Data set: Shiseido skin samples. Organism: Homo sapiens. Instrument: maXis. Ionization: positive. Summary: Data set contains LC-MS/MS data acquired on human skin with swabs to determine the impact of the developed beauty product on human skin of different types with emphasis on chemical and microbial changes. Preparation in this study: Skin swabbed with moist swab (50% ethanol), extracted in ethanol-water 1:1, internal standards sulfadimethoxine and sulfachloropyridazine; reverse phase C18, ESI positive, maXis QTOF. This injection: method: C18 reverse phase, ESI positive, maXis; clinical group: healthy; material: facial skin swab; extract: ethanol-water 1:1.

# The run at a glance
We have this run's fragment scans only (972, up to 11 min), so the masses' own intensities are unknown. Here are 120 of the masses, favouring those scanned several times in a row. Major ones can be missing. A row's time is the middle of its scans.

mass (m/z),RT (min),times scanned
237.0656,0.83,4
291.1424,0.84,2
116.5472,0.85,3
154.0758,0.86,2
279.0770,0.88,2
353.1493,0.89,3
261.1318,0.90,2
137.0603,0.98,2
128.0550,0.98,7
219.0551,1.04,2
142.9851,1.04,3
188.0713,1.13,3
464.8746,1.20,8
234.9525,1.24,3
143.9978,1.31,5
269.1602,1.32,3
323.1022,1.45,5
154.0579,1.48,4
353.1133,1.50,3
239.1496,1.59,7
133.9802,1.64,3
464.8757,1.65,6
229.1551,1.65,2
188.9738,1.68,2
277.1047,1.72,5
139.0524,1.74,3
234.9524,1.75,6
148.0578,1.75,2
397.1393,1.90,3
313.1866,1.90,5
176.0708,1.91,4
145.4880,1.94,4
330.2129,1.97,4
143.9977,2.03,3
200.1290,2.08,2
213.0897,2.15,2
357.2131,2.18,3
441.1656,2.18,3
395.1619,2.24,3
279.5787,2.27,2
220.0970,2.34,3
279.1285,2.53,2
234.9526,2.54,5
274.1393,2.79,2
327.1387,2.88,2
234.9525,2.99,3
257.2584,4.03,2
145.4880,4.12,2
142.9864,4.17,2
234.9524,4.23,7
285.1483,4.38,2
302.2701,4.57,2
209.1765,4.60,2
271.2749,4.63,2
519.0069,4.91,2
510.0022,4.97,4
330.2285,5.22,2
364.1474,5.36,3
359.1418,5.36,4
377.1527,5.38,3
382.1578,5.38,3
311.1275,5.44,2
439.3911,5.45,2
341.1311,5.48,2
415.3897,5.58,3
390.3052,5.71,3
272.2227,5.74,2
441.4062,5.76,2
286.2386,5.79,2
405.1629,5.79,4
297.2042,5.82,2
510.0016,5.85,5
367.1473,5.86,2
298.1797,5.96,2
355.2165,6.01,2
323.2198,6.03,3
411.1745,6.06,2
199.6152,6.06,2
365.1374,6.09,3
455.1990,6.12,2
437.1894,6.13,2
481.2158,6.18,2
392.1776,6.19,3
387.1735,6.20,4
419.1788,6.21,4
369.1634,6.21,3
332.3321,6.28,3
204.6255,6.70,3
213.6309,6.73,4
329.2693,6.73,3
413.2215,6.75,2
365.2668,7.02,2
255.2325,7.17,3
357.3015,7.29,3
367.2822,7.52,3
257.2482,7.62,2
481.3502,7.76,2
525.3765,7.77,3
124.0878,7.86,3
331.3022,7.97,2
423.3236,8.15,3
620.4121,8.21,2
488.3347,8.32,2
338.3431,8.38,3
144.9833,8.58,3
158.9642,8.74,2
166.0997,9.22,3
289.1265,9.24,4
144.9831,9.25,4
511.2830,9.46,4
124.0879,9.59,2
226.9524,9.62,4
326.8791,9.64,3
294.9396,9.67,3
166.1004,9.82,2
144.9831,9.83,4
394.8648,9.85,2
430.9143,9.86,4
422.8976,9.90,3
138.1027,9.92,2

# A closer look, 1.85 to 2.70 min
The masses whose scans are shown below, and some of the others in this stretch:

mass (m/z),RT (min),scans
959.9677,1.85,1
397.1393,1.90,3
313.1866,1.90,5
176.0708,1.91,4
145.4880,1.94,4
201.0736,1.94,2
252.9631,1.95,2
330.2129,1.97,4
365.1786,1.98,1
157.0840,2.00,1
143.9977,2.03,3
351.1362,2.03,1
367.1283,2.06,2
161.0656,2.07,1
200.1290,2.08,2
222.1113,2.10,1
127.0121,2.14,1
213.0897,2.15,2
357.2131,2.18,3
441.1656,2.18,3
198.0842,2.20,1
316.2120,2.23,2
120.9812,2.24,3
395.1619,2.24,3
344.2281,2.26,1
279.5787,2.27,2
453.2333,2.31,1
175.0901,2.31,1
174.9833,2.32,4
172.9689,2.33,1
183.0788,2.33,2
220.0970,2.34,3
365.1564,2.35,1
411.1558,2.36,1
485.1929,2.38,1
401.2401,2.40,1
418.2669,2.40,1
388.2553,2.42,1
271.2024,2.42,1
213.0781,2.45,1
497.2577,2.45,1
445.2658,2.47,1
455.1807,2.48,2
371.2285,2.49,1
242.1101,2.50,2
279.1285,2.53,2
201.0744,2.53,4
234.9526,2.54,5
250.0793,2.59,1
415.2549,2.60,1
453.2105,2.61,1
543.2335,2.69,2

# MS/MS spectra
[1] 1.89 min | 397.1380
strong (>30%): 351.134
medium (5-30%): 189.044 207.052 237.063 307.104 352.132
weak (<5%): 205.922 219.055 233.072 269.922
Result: Neutral losses: CH2O2 to 351.134. Formula candidates: C21H21N2O6+ 0.46.

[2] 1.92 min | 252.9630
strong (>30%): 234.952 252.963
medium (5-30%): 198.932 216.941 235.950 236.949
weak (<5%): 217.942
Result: Reads as inorganic or metal-containing ion. Confidence 0.80.

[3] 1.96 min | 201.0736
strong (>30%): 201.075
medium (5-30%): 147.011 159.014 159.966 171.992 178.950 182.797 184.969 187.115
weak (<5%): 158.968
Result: Reads as inorganic or metal-containing ion. This scan alone may not settle the call. Confidence 0.72.

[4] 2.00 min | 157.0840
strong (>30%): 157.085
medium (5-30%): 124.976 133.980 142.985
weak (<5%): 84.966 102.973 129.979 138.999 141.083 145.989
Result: Reads as inorganic or metal-containing ion. Confidence 0.80.

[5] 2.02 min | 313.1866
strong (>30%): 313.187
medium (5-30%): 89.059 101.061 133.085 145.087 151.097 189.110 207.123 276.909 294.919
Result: C13H29O8+; most likely C13H28O8 as [M+H]+. No structure assigned.

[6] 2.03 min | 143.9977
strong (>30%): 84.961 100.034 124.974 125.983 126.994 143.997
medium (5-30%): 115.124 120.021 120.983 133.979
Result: Reads as inorganic or metal-containing ion. Confidence 0.80.

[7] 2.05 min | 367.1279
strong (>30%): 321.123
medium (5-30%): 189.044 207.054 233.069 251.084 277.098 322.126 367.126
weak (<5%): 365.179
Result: Neutral losses: CH2O2 to 321.123. Formula candidates: C20H19N2O5+ 0.77. The first would be C20H18N2O5 as [M+H]+. Assuming C20H19N2O5+: assigned ions: 321.123 C19H17N2O3+, 277.098 C17H13N2O2+, 251.084 C15H11N2O2+, 233.069 C15H9N2O+, 207.054 C13H7N2O+.

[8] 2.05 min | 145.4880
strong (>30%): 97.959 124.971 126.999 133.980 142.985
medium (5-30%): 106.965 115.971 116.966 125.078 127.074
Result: Reads as inorganic or metal-containing ion. Confidence 0.80.

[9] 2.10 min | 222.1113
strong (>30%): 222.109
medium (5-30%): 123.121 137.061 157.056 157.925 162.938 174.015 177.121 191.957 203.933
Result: Tentative composition C10H17NNaO3+. Another ion of the same compound would help confirm this.

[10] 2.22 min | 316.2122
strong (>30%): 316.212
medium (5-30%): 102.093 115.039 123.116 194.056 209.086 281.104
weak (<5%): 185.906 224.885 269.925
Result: The ion is C16H30NO5+. This scan alone may not settle the call.

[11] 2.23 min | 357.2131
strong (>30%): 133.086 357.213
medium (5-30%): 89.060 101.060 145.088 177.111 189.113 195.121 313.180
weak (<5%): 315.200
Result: Tentative composition C15H33O9+. Confidence 0.80.
Annotated peaks:
357.213 C15H33O9+ precursor
195.121 C8H19O5+
189.113 C9H17O4+
177.111 C8H17O4+
133.086 C6H13O3+
101.060 C5H9O2+
89.060 C4H9O2+
Chance of each structure for C15H32O9 [M+H]+:
19% OCCOCCOCC(COCCOCCO)OCCOCCO
13% OCCOCCOCCOCCOCCOCCOCC(O)CO
10% 1,3-bis[2-[2-(2-hydroxyethoxy)ethoxy]ethoxy]propan-2-ol, OCCOCCOCCOCC(O)COCCOCCOCCO
8% OCCOCCOCC(COCCO)(COCCO)COCCO
7% COC(O)COCCOCCOCCOCCOCCOCCO
43% something else

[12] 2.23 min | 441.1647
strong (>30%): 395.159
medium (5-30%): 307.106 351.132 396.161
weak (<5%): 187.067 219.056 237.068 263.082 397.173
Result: Neutral losses: CH2O2 to 395.159. Formula candidates: C23H25N2O7+ 0.53. The first would be C23H24N2O7 as [M+H]+. Assuming C23H25N2O7+: assigned ions: 397.173 C22H25N2O5+, 395.159 C22H23N2O5+, 351.132 C20H19N2O4+, 307.106 C18H15N2O3+.

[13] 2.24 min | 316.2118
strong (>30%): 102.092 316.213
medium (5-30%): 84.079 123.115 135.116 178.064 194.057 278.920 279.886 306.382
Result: The ion is C16H30NO5+. This scan alone may not settle the call.

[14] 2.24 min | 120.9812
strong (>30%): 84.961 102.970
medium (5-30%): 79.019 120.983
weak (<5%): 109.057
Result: Reads as inorganic or metal-containing ion. This scan alone may not settle the call. Confidence 0.77.

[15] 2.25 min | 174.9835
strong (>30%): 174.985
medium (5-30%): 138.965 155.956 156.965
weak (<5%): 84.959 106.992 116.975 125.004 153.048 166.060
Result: Reads as inorganic or metal-containing ion. This scan alone may not settle the call. Confidence 0.77.

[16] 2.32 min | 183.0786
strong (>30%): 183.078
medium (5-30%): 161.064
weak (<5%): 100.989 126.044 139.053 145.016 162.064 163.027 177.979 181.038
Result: Reads as inorganic or metal-containing ion. This scan alone may not settle the call. Confidence 0.77.

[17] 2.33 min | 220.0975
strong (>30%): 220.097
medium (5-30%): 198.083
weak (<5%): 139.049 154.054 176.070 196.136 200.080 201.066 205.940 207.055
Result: Tentative composition C12H14NO3+. This scan alone may not settle the call.

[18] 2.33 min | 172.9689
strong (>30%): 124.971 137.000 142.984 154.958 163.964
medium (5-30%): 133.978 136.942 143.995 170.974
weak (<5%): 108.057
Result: Reads as inorganic or metal-containing ion. This scan alone may not settle the call. Confidence 0.78.

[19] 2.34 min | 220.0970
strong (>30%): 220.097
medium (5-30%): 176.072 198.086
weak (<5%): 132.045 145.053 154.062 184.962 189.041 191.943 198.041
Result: Tentative composition C12H14NO3+. This scan alone may not settle the call.

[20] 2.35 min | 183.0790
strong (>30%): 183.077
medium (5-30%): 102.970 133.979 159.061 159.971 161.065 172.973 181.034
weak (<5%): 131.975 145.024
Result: Reads as inorganic or metal-containing ion. This scan alone may not settle the call. Confidence 0.77.

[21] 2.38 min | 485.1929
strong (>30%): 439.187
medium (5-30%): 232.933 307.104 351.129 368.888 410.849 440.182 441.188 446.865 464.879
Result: Neutral losses: CH2O2 to 439.187. Formula candidates: C25H29N2O8+ 0.24.

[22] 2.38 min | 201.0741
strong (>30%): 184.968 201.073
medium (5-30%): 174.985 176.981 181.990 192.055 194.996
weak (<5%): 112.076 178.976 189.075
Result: Reads as inorganic or metal-containing ion. This scan alone may not settle the call. Confidence 0.78.

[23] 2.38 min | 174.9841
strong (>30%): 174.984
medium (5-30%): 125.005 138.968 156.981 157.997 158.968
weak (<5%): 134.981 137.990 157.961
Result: Reads as inorganic or metal-containing ion. This scan alone may not settle the call. Confidence 0.76.

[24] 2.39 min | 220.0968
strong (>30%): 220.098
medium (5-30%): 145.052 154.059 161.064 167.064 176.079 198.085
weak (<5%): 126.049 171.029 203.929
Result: Tentative composition C12H14NO3+. This scan alone may not settle the call.

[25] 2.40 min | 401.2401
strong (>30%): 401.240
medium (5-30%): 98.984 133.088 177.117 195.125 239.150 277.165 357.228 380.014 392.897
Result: The ion is C17H37O10+. This scan alone may not settle the call.

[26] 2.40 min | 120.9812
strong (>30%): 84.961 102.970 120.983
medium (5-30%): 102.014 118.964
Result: Reads as inorganic or metal-containing ion. This scan alone may not settle the call. Confidence 0.72.

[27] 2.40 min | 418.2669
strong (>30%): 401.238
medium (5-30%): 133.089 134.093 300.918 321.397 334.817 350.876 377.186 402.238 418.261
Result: Tentative composition C17H40NO10+. Confidence 0.88. Class: Glycerolipids. This scan alone may not settle the call.
Annotated peaks:
418.261 C17H40NO10+ precursor
401.238 C17H37O10+ (loss of NH3)

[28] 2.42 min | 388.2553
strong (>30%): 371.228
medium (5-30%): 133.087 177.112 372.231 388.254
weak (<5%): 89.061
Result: Likely Octaethylene glycol, OCCOCCOCCOCCOCCOCCOCCOCCO (C16H34O9, [M+NH4]+). Confidence 0.89. Class: Organooxygen compounds.
Annotated peaks:
388.254 C16H38NO9+ precursor
371.228 C16H35O9+ (loss of NH3)
177.112 C8H17O4+ (piece *CCOCCOCCOCCO)
133.087 C6H13O3+ (piece *CCOCCOCCO)
Chance of each structure for C16H34O9 [M+NH4]+:
89% Octaethylene glycol, OCCOCCOCCOCCOCCOCCOCCOCCO
11% something else

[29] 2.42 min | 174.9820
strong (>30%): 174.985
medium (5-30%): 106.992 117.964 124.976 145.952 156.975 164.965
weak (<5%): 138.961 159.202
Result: Reads as inorganic or metal-containing ion. This scan alone may not settle the call. Confidence 0.78.

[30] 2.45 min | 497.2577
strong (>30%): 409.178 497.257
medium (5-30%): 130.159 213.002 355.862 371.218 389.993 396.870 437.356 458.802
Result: Low-mass fragments fit 130.159 C8H20N+.

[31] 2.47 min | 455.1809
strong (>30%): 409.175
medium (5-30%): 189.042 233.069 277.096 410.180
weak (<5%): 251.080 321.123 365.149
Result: Reads as metal adduct ion. Confidence 0.56.

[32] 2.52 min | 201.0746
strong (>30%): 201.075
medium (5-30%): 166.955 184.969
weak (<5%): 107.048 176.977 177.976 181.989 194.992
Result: Reads as inorganic or metal-containing ion. This scan alone may not settle the call. Confidence 0.77.

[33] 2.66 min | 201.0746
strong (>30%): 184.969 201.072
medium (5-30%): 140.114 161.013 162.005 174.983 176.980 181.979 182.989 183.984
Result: Reads as inorganic or metal-containing ion. This scan alone may not settle the call. Confidence 0.76.

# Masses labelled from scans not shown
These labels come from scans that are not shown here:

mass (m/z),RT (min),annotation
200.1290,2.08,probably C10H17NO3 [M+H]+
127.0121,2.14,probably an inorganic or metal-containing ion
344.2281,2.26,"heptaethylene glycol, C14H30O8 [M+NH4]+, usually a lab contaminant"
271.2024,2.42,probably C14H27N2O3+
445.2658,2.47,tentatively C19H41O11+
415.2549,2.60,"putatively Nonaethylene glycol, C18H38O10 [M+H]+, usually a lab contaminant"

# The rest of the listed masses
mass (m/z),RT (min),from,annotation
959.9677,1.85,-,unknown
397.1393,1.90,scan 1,unknown
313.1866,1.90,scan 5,probably C13H28O8 [M+H]+
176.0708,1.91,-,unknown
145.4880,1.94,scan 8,probably an inorganic or metal-containing ion
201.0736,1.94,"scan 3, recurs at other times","probably an inorganic or metal-containing ion (perhaps background, or a peak's tail)"
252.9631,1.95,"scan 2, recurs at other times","probably an inorganic or metal-containing ion (perhaps background, or a peak's tail)"
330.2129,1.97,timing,probably [M+NH4]+ of the molecule that gives 313.1866 (C13H28O8)
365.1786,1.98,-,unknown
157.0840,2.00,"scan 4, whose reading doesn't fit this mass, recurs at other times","unknown (perhaps background, or a peak's tail)"
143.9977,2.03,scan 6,probably an inorganic or metal-containing ion
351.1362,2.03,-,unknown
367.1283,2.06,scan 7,unknown
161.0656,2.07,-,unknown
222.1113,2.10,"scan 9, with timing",probably [M+Na]+ of the molecule that gives 200.1290 (C10H17NO3)
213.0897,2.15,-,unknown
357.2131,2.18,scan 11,tentatively C15H33O9+
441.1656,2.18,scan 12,unknown
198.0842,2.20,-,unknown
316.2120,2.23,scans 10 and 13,probably C16H30NO5+
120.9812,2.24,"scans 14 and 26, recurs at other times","probably an inorganic or metal-containing ion (perhaps background, or a peak's tail)"
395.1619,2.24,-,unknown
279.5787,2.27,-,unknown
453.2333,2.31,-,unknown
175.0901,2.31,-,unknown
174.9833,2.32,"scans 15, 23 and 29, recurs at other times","probably an inorganic or metal-containing ion (perhaps background, or a peak's tail)"
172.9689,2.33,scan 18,probably an inorganic or metal-containing ion
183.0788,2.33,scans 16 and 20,probably an inorganic or metal-containing ion
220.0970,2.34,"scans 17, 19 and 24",tentatively C12H14NO3+
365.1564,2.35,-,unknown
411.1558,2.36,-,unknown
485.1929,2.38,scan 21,unknown
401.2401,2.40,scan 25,probably C17H37O10+
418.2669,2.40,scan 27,tentatively C17H40NO10+
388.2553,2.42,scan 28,"likely Octaethylene glycol, C16H34O9 [M+NH4]+, usually a lab contaminant"
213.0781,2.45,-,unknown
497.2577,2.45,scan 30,unknown
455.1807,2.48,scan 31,probably a metal adduct ion
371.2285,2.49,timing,"probably [M+H]+ of the molecule that gives 388.2553 (likely Octaethylene glycol), usually a lab contaminant"
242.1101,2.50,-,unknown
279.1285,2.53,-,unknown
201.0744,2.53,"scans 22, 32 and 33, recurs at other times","probably an inorganic or metal-containing ion (perhaps background, or a peak's tail)"
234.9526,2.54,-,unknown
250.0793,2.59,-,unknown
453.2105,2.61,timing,"probably [M+K]+ of the molecule that gives 415.2549 (putatively Nonaethylene glycol), usually a lab contaminant"
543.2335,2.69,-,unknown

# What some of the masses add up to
- At 1.90 min, 2 masses probably come from one molecule, C13H28O8: 313.1866 [M+H]+ and 330.2129 [M+NH4]+.
- At 2.08 min, 2 masses probably come from one molecule, C10H17NO3: 200.1290 [M+H]+ and 222.1113 [M+Na]+.
- At 2.42 min, 2 masses probably come from one molecule, likely Octaethylene glycol (C16H34O9), usually a lab contaminant: 388.2553 [M+NH4]+ and 371.2285 [M+H]+.
- At 2.60 min, 2 masses probably come from one molecule, putatively Nonaethylene glycol (C18H38O10), usually a lab contaminant: 415.2549 [M+H]+ and 453.2105 [M+K]+.